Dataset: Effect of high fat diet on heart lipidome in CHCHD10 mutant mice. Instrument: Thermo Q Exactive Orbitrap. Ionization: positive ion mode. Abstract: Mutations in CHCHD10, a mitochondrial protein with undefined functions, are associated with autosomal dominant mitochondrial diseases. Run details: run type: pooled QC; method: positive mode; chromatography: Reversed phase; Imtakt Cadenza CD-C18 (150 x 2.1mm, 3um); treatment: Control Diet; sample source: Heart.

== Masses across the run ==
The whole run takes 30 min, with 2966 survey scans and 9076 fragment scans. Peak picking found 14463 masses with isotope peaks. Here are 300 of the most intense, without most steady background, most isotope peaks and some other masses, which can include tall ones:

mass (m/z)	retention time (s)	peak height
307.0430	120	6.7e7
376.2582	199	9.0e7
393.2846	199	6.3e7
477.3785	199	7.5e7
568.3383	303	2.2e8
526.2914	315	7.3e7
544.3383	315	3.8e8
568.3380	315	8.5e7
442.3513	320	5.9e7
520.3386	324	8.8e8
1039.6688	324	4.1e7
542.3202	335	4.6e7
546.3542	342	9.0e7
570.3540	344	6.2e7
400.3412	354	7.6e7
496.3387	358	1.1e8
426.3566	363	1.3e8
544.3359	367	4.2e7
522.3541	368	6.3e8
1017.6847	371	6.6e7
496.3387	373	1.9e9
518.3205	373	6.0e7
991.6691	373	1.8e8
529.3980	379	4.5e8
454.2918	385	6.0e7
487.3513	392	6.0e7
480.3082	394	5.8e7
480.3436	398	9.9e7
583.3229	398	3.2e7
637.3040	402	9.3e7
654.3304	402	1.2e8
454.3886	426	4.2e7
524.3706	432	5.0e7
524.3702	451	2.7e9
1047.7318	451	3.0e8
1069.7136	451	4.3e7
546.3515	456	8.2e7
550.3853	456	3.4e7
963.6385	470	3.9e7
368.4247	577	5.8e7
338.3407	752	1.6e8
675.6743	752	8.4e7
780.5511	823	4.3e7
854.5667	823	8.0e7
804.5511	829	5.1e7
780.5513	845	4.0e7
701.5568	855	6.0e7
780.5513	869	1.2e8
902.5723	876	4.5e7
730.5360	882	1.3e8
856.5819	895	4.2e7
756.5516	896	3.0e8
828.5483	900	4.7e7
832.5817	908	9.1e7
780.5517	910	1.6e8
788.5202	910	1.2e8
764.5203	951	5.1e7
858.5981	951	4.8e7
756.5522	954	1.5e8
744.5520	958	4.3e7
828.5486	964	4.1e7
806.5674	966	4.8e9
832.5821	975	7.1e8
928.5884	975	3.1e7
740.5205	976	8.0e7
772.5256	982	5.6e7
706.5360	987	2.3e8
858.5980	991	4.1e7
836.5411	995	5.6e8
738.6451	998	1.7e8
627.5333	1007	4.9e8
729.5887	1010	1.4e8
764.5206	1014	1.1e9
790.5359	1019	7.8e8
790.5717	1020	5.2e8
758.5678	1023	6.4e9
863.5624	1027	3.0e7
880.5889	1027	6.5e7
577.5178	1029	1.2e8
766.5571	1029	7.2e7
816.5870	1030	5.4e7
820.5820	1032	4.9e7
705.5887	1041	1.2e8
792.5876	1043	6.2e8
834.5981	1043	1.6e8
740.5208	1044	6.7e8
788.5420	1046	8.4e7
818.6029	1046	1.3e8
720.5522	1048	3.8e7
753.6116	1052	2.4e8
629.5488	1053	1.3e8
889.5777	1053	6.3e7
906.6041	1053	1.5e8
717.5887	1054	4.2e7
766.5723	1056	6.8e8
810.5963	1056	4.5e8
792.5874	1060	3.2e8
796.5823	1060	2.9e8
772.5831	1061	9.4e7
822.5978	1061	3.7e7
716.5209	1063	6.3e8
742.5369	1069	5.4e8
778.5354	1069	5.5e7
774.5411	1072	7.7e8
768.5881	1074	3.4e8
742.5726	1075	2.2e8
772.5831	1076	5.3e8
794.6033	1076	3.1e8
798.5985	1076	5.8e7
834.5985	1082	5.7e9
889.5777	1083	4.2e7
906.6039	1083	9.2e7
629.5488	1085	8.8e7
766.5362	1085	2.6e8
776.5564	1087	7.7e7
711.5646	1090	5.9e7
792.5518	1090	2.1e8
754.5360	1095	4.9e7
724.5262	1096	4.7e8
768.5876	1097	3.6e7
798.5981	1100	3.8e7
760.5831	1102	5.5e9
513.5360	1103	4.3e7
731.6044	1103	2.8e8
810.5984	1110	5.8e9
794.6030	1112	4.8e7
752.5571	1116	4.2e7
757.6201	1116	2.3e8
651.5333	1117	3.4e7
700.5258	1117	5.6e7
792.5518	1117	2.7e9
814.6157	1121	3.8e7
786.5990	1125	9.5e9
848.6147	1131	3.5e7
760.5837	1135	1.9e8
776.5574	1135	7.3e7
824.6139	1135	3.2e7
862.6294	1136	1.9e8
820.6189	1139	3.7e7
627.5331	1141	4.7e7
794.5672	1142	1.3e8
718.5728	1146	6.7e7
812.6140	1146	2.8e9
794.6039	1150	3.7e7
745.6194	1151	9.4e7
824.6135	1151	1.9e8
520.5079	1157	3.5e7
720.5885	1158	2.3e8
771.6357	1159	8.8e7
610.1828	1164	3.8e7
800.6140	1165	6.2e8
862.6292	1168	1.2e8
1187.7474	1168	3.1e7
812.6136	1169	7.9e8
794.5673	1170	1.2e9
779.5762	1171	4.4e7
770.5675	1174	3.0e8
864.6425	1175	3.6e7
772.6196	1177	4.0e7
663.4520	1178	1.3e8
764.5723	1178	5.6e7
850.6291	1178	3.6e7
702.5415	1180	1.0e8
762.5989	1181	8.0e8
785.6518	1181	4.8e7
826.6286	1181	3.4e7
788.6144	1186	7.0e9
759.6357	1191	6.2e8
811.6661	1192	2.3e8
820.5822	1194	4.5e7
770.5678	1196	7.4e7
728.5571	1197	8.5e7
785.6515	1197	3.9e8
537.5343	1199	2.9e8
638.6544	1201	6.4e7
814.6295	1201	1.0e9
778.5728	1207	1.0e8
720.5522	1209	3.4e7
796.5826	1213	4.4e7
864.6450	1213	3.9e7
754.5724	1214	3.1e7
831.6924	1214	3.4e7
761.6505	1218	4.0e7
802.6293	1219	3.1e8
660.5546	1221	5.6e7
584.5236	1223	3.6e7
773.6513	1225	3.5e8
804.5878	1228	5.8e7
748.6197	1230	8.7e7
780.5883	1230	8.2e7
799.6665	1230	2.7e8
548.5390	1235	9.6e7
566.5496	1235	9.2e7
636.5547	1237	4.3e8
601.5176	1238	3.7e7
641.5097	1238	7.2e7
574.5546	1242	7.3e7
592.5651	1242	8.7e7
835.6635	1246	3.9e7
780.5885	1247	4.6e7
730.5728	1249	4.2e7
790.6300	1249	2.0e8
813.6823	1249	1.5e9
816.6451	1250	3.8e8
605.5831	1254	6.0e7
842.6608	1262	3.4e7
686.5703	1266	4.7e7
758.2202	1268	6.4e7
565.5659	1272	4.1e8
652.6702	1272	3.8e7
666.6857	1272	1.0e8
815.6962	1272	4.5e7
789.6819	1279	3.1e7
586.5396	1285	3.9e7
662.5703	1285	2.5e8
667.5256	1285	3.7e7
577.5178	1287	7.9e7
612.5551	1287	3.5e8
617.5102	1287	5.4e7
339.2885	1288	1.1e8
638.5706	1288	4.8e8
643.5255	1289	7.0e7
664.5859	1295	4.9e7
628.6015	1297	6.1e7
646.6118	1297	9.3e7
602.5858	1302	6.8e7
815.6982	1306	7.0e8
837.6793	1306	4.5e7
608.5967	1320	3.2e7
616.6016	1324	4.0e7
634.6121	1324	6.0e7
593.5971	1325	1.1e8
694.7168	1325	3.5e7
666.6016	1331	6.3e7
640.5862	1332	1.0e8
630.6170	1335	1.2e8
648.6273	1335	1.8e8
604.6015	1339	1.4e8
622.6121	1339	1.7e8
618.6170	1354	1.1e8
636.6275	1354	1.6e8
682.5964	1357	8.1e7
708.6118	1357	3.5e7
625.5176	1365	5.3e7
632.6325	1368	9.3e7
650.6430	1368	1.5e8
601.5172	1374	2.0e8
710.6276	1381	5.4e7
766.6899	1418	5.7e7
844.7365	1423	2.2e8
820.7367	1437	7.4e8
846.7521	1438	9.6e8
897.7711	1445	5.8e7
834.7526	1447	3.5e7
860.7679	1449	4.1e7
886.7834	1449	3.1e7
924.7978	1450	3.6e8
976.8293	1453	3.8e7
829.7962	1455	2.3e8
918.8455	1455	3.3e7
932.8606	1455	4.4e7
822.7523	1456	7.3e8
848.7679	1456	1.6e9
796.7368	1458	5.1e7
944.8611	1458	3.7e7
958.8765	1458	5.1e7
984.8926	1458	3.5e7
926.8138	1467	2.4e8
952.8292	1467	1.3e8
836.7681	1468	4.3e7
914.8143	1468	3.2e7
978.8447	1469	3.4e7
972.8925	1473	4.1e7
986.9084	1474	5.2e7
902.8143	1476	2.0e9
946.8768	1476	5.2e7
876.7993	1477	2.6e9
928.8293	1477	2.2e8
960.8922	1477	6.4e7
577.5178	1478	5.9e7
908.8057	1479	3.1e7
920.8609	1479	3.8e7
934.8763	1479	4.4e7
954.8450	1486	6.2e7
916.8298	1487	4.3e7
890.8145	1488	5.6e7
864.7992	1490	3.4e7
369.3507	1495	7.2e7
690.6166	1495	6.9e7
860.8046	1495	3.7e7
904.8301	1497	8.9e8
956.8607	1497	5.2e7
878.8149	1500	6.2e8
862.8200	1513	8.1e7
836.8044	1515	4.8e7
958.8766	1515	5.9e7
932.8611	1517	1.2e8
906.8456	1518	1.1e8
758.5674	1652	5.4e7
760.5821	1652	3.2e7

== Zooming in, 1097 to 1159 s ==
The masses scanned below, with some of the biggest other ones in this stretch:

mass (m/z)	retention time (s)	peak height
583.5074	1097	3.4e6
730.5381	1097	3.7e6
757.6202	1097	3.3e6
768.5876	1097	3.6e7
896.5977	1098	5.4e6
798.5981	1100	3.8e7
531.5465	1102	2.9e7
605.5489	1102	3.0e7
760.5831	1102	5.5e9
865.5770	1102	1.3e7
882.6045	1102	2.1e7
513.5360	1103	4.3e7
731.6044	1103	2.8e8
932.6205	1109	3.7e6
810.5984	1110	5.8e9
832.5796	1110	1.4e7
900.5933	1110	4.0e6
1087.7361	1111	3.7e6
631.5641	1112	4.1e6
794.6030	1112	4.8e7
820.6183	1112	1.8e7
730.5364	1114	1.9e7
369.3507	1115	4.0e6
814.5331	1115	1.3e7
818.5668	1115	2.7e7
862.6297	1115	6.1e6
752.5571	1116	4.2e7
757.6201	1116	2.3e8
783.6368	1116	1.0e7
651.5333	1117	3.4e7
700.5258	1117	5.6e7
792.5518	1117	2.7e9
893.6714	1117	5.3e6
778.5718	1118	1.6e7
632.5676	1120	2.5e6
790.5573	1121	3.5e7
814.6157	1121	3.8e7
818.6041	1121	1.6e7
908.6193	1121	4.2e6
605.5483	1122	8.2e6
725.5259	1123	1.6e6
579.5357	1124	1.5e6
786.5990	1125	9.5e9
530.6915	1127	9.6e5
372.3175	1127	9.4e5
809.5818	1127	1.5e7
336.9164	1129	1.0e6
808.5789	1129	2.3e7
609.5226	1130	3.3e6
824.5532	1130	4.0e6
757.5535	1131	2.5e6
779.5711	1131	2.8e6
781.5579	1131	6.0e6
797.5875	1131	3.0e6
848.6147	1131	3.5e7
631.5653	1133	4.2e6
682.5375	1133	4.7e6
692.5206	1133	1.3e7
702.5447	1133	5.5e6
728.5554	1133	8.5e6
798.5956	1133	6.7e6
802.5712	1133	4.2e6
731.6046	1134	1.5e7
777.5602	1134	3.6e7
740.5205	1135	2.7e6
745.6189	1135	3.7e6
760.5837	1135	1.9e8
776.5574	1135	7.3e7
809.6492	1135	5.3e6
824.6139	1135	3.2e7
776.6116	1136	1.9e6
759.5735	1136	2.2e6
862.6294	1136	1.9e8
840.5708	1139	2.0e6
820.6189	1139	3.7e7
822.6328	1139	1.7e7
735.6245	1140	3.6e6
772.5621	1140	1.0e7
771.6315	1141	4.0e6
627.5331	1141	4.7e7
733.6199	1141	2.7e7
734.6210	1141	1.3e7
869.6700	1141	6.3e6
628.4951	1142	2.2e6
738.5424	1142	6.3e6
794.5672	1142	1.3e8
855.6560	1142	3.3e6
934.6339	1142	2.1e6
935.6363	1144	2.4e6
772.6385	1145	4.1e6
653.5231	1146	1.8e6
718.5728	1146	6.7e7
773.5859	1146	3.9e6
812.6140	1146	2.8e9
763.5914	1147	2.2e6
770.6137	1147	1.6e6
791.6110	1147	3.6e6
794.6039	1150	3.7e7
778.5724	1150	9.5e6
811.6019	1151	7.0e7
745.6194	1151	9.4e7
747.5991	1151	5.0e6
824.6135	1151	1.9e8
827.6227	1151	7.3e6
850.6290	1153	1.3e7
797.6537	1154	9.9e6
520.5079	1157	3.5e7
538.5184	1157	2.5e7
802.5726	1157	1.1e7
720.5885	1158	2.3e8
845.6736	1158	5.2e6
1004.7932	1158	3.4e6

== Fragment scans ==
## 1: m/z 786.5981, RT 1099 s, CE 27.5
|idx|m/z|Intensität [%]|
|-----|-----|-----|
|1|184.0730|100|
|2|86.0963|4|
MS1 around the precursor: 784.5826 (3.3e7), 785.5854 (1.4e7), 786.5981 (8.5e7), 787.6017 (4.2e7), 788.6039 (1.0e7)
Composition C44H85NO8P+; not identified further. Confidence 1.00. Likely class: Glycerophospholipids.

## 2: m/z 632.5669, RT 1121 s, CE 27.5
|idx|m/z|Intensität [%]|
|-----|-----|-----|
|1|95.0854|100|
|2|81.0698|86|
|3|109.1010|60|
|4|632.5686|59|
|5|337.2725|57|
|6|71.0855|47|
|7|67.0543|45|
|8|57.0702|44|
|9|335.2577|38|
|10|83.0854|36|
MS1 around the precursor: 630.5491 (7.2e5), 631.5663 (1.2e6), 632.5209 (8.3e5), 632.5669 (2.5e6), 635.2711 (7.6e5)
Tentative composition C41H75O4+.

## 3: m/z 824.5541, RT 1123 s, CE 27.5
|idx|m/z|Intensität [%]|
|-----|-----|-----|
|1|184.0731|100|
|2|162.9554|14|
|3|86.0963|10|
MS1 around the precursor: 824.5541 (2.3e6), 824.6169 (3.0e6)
Likely the lipid PC 36:2 (C44H84NO8P, [M+K]+). This ion alone may not settle the call. Confidence 0.83. The spectrum may be mixed.
Fragment ions:
  m/z 86.0963 C5H12N+
  m/z 162.9554 C2H5KO4P+

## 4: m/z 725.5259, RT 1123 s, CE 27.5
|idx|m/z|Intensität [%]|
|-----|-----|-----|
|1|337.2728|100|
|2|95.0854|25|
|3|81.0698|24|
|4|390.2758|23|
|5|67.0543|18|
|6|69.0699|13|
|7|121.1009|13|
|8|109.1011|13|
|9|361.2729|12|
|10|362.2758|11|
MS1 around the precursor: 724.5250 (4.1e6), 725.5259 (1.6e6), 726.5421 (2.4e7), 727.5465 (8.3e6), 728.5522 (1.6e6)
Tentative composition C41H75NO7P+. The selected precursor is its M+1 isotope peak. Confidence 0.77.

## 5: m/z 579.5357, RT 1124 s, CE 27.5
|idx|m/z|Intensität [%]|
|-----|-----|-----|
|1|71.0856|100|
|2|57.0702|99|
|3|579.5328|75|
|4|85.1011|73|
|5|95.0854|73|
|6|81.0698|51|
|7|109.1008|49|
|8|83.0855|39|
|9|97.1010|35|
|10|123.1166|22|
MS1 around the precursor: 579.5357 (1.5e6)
C37H71O4+; most likely C37H72O5 as [M+H-H2O]+. No structure assigned. Confidence 0.86. Likely class: Glycerolipids.
Fragment ions:
  m/z 57.0702 C4H9+
  m/z 71.0856 C5H11+
  m/z 81.0698 C6H9+
  m/z 83.0855 C6H11+
  m/z 85.1011 C6H13+
  m/z 95.0854 C7H11+
  m/z 97.1010 C7H13+
  m/z 109.1008 C8H13+
  m/z 123.1166 C9H15+
  m/z 579.5328 C37H71O4+ precursor

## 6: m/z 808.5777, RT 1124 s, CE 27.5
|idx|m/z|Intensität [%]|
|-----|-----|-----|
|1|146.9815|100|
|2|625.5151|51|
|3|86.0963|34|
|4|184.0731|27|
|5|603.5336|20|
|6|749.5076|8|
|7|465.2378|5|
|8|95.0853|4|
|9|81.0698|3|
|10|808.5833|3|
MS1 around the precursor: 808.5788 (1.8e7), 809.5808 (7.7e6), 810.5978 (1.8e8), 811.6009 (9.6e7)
C44H84NNaO8P+; most likely C44H84NO8P as [M+Na]+. No structure assigned. Confidence 0.72. Likely class: Glycerophospholipids.
Fragment ions:
  m/z 86.0963 C5H12N+
  m/z 146.9815 C2H5NaO4P+
  m/z 465.2378 C23H39NaO6P+
  m/z 749.5076 C41H75NaO8P+ loss of C3H9N
  m/z 808.5833 C44H84NNaO8P+ precursor

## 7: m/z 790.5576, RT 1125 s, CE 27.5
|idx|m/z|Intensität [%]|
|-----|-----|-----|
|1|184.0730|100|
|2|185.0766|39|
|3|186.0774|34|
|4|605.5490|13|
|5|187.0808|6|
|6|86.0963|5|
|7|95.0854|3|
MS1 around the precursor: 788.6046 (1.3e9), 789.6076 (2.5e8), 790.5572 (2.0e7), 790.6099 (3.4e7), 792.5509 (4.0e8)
C42H81NO10P+; most likely C42H80NO10P as [M+H]+. No structure assigned. Confidence 0.90. The spectrum may be mixed.
Fragment ions:
  m/z 86.0963 C5H12N+
  m/z 605.5490 C39H73O4+ loss of C3H8NO6P

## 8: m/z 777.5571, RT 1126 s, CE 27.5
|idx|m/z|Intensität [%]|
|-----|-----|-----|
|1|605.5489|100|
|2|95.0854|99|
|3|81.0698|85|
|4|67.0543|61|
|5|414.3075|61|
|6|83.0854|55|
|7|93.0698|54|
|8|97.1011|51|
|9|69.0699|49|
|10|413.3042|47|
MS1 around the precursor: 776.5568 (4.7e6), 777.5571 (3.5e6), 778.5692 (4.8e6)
Tentative composition C45H79NO7P+. The selected precursor is its M+1 isotope peak. Confidence 0.56.

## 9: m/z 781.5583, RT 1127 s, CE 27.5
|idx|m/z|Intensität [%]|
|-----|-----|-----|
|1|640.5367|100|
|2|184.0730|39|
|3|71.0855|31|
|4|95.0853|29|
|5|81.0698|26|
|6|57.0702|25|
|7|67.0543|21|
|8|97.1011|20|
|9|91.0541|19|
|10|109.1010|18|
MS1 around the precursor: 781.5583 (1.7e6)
Low-mass fragments fit 109.1010 C8H13+, 97.1011 C7H13+, 95.0853 C7H11+, 91.0541 C7H7+, 81.0698 C6H9+, 71.0855 C5H11+, 67.0543 C5H7+, 57.0702 C4H9+. Possible markers: 91.0541 (benzyl or tropylium).

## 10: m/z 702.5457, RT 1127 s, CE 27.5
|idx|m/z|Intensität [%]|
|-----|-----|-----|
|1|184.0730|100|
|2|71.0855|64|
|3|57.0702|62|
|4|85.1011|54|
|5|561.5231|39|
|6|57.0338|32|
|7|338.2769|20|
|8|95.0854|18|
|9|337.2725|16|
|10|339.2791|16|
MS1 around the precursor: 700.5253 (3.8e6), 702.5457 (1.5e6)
Low-mass fragments fit 95.0854 C7H11+, 85.1011 C6H13+, 71.0855 C5H11+, 57.0702 C4H9+, 57.0338 C3H5O+.

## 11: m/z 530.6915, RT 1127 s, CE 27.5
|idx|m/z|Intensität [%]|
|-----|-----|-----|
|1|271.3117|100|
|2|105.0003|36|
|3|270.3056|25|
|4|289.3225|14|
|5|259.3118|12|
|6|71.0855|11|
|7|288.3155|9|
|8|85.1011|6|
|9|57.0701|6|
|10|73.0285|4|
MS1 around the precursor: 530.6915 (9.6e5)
Low-mass fragments fit 85.1011 C6H13+, 71.0855 C5H11+, 57.0701 C4H9+.

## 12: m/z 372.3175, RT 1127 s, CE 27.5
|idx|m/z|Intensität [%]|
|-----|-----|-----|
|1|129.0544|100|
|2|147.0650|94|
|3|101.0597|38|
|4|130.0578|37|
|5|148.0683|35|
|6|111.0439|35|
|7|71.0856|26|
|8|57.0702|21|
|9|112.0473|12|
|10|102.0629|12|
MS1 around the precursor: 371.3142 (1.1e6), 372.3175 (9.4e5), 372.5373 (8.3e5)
Low-mass fragments fit 147.0650 C6H11O4+, 129.0544 C6H9O3+, 111.0439 C6H7O2+, 101.0597 C5H9O2+, 71.0856 C5H11+, 57.0702 C4H9+.

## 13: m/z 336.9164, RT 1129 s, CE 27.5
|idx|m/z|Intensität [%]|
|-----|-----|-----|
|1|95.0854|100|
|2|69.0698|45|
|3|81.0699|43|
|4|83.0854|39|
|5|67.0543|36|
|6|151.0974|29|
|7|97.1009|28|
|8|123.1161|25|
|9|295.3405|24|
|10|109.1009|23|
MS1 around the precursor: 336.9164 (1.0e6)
Low-mass fragments fit 123.1161 C9H15+, 109.1009 C8H13+, 97.1009 C7H13+, 95.0854 C7H11+, 83.0854 C6H11+, 81.0699 C6H9+, 69.0698 C5H9+, 67.0543 C5H7+.

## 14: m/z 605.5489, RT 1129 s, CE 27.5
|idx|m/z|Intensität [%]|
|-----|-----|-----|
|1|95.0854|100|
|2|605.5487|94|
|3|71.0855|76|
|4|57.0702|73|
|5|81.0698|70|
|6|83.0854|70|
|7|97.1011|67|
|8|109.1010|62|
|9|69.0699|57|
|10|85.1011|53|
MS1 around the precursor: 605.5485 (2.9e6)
Composition C39H73O4+; not identified further. Confidence 1.00. Likely class: Glycerolipids.
Fragment ions:
  m/z 57.0702 C4H9+
  m/z 69.0699 C5H9+
  m/z 71.0855 C5H11+
  m/z 81.0698 C6H9+
  m/z 83.0854 C6H11+
  m/z 85.1011 C6H13+
  m/z 95.0854 C7H11+
  m/z 97.1011 C7H13+
  m/z 109.1010 C8H13+
  m/z 605.5487 C39H73O4+ precursor

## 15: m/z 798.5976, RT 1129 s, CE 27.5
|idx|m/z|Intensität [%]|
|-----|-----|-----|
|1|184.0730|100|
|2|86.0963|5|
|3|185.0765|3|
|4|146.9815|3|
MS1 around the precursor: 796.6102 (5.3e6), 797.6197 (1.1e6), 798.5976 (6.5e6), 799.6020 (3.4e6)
Tentative composition C45H85NO8P+.
Fragment ions:
  m/z 86.0963 C5H12N+

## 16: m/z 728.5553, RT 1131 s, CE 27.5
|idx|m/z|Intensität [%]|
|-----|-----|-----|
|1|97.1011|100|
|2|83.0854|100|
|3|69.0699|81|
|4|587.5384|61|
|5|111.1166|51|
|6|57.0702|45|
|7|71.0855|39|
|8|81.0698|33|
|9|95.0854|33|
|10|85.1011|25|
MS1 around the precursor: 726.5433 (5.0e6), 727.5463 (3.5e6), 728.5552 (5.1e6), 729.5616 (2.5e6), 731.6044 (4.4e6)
Tentative composition C41H79NO7P+. Confidence 0.90.
Fragment ions:
  m/z 57.0702 C4H9+
  m/z 69.0699 C5H9+
  m/z 71.0855 C5H11+
  m/z 81.0698 C6H9+
  m/z 83.0854 C6H11+
  m/z 85.1011 C6H13+
  m/z 95.0854 C7H11+
  m/z 97.1011 C7H13+
  m/z 111.1166 C8H15+
  m/z 587.5384 C39H71O3+ loss of C2H8NO4P

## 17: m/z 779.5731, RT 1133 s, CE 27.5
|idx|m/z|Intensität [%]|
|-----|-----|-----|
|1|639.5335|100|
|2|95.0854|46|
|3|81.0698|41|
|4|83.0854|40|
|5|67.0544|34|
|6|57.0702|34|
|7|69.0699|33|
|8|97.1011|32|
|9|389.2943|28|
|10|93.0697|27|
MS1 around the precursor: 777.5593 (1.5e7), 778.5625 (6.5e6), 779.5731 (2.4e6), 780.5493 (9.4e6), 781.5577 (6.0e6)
Low-mass fragments fit 97.1011 C7H13+, 95.0854 C7H11+, 93.0697 C7H9+, 83.0854 C6H11+, 81.0698 C6H9+, 69.0699 C5H9+, 67.0544 C5H7+, 57.0702 C4H9+.

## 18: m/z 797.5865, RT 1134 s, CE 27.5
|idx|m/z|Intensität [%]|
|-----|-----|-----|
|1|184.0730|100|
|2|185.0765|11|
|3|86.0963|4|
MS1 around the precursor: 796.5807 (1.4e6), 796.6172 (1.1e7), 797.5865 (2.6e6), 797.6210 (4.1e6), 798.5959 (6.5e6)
Tentative composition C45H83NO8P+. The spectrum may be mixed.

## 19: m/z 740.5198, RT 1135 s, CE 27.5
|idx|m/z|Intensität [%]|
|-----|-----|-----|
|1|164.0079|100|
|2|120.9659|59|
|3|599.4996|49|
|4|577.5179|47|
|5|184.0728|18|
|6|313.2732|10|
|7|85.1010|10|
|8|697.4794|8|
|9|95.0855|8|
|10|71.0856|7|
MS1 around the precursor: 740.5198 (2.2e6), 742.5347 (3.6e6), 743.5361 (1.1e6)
Tentative composition C39H76NNaO8P+. Confidence 0.88. Likely class: Glycerophospholipids.
Fragment ions:
  m/z 71.0856 C5H11+
  m/z 85.1010 C6H13+
  m/z 95.0855 C7H11+
  m/z 164.0079 C2H8NNaO4P+
  m/z 313.2732 C19H37O3+
  m/z 599.4996 C37H68NaO4+ loss of C2H8NO4P

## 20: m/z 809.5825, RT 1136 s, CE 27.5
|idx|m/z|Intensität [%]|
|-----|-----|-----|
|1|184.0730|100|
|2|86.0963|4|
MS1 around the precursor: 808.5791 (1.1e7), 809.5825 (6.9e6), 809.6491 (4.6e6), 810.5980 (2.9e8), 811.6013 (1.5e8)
Tentative composition C44H84NNaO8P+. Confidence 0.75. Likely class: Glycerophospholipids. The selected precursor is its M+1 isotope peak.

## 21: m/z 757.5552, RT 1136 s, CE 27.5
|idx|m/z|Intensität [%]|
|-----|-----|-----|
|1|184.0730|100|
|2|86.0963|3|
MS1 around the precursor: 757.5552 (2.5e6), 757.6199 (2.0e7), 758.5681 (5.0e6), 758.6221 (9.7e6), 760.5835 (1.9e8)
Composition C42H79NO8P+; not identified further. Confidence 0.92. Likely class: Glycerophospholipids. The selected precursor is its M+1 isotope peak. The spectrum may be mixed.

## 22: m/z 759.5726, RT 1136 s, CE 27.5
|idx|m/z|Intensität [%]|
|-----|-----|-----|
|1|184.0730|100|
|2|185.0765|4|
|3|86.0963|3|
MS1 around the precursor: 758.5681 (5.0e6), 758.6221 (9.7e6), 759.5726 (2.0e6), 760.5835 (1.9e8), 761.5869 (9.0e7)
Likely the lipid PC 34:2 (C42H80NO8P, [M+H]+). The selected precursor is its M+1 isotope peak. Confidence 0.88. The spectrum may be mixed.

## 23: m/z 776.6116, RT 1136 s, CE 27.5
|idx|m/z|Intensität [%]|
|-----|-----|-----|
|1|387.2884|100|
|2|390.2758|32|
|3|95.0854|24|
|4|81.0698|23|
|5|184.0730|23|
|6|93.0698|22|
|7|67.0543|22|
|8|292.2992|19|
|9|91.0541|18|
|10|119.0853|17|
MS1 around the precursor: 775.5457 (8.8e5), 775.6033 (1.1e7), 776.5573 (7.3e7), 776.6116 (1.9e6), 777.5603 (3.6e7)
Low-mass fragments fit 119.0853 C9H11+, 95.0854 C7H11+, 93.0698 C7H9+, 91.0541 C7H7+, 81.0698 C6H9+, 67.0543 C5H7+. Possible markers: 91.0541 (benzyl or tropylium). The spectrum may be mixed.

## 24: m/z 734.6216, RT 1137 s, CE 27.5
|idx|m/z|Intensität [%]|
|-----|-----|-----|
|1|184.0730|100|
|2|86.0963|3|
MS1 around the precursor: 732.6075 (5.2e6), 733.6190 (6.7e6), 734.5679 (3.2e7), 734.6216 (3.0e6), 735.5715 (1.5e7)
[M+H]+ of SM 36:0;O2, C41H85N2O6P. The selected precursor is its M+1 isotope peak. Confidence 0.93. The spectrum may be mixed.

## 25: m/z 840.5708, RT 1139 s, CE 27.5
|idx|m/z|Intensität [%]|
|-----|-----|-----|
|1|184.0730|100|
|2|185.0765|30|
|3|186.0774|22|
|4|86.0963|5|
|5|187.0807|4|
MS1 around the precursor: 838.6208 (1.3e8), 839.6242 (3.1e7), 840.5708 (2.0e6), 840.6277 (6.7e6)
Tentative composition C46H83NO10P+. Confidence 0.81. The spectrum may be mixed.
Possible structures for C46H83NO10P [M+H]+ (probability):
  CCCCCC=CCC1OC1CCCCCCCC(=O)OC(COC(=O)CCCCCCCCCCc1oc(CCC)c(C)c1C)COP(=O)(O)OCC[N+](C)(C)C: 4%
  CCCCCC=CCC1OC1CCCCCCCC(=O)OC(COC(=O)CCCCCCCCc1oc(CCCCC)c(C)c1C)COP(=O)(O)OCC[N+](C)(C)C: 4%
  CCCCCC=CCC1OC1CCCCCCCC(=O)OCC(COP(=O)(O)OCC[N+](C)(C)C)OC(=O)CCCCCCCCCCc1oc(CCC)c(C)c1C: 4%
  CCCCCC1OC1CC=CCCCCCCCC(=O)OCC(COP(=O)(O)OCC[N+](C)(C)C)OC(=O)CCCCCCCCCCc1oc(CCC)c(C)c1C: 3%
  something else: 85%
Fragment ions:
  m/z 86.0963 C5H12N+

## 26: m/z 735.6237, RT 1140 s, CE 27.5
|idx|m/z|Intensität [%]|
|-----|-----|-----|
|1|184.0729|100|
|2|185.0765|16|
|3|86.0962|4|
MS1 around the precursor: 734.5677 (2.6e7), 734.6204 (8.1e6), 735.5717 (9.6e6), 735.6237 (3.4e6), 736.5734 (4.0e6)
Likely the lipid SM 36:0;O2 (C41H85N2O6P, [M+H]+). The selected precursor is its M+2 isotope peak. Confidence 0.82. The spectrum may be mixed.

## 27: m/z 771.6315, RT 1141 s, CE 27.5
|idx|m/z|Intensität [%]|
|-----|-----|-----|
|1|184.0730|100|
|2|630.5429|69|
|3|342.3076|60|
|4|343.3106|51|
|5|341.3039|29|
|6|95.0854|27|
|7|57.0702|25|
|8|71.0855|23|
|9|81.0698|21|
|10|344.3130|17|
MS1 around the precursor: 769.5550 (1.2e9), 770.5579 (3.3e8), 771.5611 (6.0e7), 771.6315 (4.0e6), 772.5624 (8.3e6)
Low-mass fragments fit 95.0854 C7H11+, 81.0698 C6H9+, 71.0855 C5H11+, 57.0702 C4H9+. The spectrum may be mixed.

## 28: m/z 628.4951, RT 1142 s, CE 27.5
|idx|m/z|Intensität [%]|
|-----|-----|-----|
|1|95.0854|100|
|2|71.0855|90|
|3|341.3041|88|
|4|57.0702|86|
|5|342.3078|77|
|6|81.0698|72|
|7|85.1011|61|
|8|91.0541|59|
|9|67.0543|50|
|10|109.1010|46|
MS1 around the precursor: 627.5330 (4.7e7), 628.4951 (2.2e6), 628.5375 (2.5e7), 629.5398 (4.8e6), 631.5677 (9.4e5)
Low-mass fragments fit 109.1010 C8H13+, 95.0854 C7H11+, 91.0541 C7H7+, 85.1011 C6H13+, 81.0698 C6H9+, 71.0855 C5H11+, 67.0543 C5H7+, 57.0702 C4H9+. Possible markers: 91.0541 (benzyl or tropylium). Ranked ion formulas (unconfirmed): C36H70NO5S+ 0.11. The spectrum may be mixed.

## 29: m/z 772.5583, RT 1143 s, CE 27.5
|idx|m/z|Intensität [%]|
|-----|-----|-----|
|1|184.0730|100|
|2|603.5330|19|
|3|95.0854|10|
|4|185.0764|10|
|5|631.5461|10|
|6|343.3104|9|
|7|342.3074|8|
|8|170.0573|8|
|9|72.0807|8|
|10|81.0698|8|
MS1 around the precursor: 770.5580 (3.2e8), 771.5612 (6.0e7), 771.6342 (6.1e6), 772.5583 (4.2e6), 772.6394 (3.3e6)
Low-mass fragments fit 95.0854 C7H11+, 81.0698 C6H9+, 72.0807 C4H10N+. The spectrum may be mixed.

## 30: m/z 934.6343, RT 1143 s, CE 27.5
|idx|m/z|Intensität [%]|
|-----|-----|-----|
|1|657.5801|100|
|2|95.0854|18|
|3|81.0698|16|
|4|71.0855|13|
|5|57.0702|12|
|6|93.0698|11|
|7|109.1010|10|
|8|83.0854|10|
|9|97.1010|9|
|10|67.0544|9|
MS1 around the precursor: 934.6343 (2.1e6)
Lipid: PI 40:3 (C49H89O13P, [M+NH4]+).
Fragment ions:
  m/z 57.0702 C4H9+
  m/z 67.0544 C5H7+
  m/z 71.0855 C5H11+
  m/z 81.0698 C6H9+
  m/z 83.0854 C6H11+
  m/z 93.0698 C7H9+
  m/z 95.0854 C7H11+
  m/z 97.1010 C7H13+
  m/z 109.1010 C8H13+
  m/z 657.5801 C43H77O4+

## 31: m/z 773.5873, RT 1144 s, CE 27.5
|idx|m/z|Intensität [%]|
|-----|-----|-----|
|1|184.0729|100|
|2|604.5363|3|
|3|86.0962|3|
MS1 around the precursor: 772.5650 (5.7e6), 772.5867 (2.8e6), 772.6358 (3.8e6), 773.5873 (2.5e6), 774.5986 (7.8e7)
Composition C43H83NO8P+; not identified further. The selected precursor is its M+1 isotope peak. Confidence 0.96.

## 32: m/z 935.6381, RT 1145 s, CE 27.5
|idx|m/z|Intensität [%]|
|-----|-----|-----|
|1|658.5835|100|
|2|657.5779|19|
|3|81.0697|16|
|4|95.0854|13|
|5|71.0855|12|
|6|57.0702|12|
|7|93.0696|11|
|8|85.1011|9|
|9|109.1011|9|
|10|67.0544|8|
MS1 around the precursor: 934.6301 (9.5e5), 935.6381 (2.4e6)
Composition C49H93NO13P+; not identified further. The selected precursor is its M+1 isotope peak.

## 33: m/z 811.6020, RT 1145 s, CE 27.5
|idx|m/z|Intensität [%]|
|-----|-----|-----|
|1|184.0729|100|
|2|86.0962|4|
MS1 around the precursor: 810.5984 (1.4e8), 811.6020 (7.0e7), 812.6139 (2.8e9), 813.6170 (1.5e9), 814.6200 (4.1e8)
[M+H]+ of PC 38:4, C46H84NO8P. The selected precursor is its M+1 isotope peak. Confidence 0.93.

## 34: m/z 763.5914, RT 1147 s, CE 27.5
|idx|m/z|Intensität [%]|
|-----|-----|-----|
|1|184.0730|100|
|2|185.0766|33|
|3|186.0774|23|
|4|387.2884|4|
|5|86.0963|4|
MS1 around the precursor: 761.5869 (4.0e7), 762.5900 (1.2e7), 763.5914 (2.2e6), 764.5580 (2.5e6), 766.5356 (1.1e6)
Tentative composition C41H84N2O8P+. Confidence 0.68.
Fragment ions:
  m/z 387.2884 C25H39O3+

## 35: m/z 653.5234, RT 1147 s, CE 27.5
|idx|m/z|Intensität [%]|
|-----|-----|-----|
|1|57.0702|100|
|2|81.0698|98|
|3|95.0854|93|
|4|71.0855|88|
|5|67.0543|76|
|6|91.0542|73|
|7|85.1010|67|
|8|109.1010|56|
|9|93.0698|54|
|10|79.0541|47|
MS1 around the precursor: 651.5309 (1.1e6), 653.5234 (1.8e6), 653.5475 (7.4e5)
Low-mass fragments fit 109.1010 C8H13+, 95.0854 C7H11+, 93.0698 C7H9+, 91.0542 C7H7+, 85.1010 C6H13+, 81.0698 C6H9+, 79.0541 C6H7+, 71.0855 C5H11+, 67.0543 C5H7+, 57.0702 C4H9+. Possible markers: 91.0542 (benzyl or tropylium). Ranked ion formulas (unconfirmed): C41H69N2O4+ 0.40.

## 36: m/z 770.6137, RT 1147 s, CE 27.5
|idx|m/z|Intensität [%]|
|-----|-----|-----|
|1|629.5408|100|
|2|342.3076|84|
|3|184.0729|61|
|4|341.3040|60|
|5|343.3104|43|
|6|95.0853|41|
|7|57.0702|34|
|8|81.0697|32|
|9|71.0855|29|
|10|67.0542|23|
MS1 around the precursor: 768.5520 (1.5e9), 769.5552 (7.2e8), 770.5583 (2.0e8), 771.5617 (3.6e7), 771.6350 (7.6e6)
Low-mass fragments fit 95.0853 C7H11+, 81.0697 C6H9+, 71.0855 C5H11+, 67.0542 C5H7+, 57.0702 C4H9+. The spectrum may be mixed.

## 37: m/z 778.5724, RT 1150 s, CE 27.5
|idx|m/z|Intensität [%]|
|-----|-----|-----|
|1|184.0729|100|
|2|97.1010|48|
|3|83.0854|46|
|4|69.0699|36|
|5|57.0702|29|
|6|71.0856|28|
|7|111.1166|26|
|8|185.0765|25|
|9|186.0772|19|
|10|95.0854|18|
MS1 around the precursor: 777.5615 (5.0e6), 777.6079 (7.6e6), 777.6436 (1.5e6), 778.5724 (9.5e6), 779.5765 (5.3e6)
Tentative composition C45H81NO7P+. This spectrum alone may not be enough to confirm it. Confidence 0.62.
Fragment ions:
  m/z 57.0702 C4H9+
  m/z 69.0699 C5H9+
  m/z 71.0856 C5H11+
  m/z 83.0854 C6H11+
  m/z 95.0854 C7H11+
  m/z 97.1010 C7H13+
  m/z 111.1166 C8H15+

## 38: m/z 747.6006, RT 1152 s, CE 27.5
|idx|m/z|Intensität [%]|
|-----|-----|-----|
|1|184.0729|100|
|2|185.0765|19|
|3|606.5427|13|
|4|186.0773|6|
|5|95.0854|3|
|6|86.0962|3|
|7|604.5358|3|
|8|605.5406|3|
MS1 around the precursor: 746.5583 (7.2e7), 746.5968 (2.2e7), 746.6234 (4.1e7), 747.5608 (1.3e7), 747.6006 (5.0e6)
Ranked ion formulas (unconfirmed): C41H84N2O7P+ 0.25. The spectrum may be mixed.

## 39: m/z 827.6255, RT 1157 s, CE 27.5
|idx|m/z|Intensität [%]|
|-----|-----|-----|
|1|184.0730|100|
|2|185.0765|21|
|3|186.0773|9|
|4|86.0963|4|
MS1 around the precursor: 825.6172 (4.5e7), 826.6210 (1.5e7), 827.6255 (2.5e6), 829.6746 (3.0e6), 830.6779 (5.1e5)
Tentative composition C46H88N2O8P+. Confidence 0.52.
Fragment ions:
  m/z 86.0963 C5H12N+

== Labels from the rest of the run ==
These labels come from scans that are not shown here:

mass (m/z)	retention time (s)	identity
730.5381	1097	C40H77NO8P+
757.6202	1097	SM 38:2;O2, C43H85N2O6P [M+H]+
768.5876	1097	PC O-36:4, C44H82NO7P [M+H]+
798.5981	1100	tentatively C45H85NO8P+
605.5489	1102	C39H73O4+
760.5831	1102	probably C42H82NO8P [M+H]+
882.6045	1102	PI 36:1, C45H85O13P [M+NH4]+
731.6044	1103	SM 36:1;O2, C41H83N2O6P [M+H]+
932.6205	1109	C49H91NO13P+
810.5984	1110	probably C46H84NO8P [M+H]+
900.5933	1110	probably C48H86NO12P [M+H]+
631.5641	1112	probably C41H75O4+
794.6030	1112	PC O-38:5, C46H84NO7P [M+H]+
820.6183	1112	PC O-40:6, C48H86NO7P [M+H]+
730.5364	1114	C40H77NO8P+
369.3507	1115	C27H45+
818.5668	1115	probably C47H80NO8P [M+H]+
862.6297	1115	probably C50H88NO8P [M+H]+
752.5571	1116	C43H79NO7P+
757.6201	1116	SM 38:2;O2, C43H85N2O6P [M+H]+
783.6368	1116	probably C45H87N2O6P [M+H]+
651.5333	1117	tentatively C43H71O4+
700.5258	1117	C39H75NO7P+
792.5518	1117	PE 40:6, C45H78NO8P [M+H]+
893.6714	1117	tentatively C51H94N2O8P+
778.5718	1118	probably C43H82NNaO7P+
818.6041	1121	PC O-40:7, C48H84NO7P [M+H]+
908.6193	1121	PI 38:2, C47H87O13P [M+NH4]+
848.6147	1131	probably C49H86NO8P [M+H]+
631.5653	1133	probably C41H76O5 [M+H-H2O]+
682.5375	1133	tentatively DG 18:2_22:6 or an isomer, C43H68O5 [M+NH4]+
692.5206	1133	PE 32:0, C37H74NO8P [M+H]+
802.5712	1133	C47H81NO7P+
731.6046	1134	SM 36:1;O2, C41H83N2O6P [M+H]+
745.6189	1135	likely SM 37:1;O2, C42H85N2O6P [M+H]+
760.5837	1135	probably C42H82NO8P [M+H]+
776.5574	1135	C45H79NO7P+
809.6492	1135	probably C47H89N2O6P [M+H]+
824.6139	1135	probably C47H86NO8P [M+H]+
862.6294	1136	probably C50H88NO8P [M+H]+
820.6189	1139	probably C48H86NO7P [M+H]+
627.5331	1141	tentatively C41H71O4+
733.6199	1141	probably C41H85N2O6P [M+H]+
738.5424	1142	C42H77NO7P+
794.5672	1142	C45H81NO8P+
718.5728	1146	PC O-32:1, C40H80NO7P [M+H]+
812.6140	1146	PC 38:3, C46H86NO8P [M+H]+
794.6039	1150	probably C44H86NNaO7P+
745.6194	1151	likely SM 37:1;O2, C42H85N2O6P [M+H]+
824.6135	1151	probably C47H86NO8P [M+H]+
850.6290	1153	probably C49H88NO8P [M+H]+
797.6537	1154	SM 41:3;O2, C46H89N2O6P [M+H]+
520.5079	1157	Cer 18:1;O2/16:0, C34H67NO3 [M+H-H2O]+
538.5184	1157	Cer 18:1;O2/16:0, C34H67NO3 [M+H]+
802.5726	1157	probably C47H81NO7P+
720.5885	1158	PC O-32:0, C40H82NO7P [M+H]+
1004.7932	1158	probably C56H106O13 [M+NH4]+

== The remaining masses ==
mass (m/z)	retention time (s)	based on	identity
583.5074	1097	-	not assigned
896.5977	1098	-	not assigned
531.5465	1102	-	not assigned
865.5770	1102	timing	probably [M+H]+ of the molecule that gives 882.6045 (PI 36:1)
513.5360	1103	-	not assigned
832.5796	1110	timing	probably [M+Na]+ of the molecule that gives 810.5984 (C46H84NO8P)
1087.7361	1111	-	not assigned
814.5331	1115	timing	probably [M+Na]+ of the molecule that gives 792.5518 (PE 40:6)
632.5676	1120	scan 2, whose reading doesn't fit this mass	not assigned
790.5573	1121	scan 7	probably C42H80NO10P [M+H]+ (the spectrum may be mixed)
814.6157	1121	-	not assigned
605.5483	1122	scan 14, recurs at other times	C39H73O4+ (perhaps background, or a peak's tail)
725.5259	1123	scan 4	perhaps an isotope peak of C41H75NO7P+
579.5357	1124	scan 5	probably C37H72O5 [M+H-H2O]+
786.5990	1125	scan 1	C44H85NO8P+
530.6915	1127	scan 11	not assigned
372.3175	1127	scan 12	not assigned
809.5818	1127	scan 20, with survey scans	probably an isotope peak of 808.5789
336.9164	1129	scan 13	not assigned
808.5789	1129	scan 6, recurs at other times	probably C44H84NO8P [M+Na]+ (perhaps background, or a peak's tail)
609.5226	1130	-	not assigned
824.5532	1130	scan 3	likely PC 36:2, C44H84NO8P [M+K]+ (the spectrum may be mixed)
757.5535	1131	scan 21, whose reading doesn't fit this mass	not assigned
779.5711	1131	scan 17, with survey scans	probably an isotope peak of 776.5574
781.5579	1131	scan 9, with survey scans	probably an isotope peak of 780.5499
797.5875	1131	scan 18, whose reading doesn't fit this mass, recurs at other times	not assigned (perhaps background, or a peak's tail)
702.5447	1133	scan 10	not assigned
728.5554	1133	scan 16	tentatively C41H79NO7P+
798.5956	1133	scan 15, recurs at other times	tentatively C45H85NO8P+ (perhaps background, or a peak's tail)
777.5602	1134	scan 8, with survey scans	probably an isotope peak of 776.5574
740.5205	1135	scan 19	tentatively C39H76NNaO8P+
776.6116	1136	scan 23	not assigned
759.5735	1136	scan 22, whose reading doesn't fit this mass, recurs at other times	not assigned (perhaps background, or a peak's tail)
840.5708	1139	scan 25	tentatively C46H83NO10P+ (the spectrum may be mixed)
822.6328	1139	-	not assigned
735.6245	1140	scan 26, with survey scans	probably an isotope peak of 733.6199
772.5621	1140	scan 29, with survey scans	probably an isotope peak of 768.5521
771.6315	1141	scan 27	not assigned
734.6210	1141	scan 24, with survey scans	probably an isotope peak of 733.6199
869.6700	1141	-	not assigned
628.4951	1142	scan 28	not assigned
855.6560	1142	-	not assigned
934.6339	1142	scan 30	PI 40:3, C49H89O13P [M+NH4]+
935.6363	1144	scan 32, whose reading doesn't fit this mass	not assigned
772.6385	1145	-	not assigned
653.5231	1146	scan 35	not assigned
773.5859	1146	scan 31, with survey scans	probably an isotope peak of 772.5803
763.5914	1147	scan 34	tentatively C41H84N2O8P+
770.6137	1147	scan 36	not assigned
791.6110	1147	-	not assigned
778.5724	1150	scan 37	tentatively C45H81NO7P+
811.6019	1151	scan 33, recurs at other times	perhaps an isotope peak of C46H85NO8P+ (perhaps background, or a peak's tail)
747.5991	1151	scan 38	not assigned
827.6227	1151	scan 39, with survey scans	probably an isotope peak of 824.6135, and not the ion that its scan alone suggests
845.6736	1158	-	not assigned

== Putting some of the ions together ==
- At 1102 s, 2 masses probably come from one molecule, PI 36:1 (C45H85O13P): 882.6045 [M+NH4]+ and 865.5770 [M+H]+.
- At 1110 s, 2 masses probably come from one molecule, C46H84NO8P: 810.5984 [M+H]+ and 832.5796 [M+Na]+.
- At 1117 s, 2 masses probably come from one molecule, PE 40:6 (C45H78NO8P): 792.5518 [M+H]+ and 814.5331 [M+Na]+.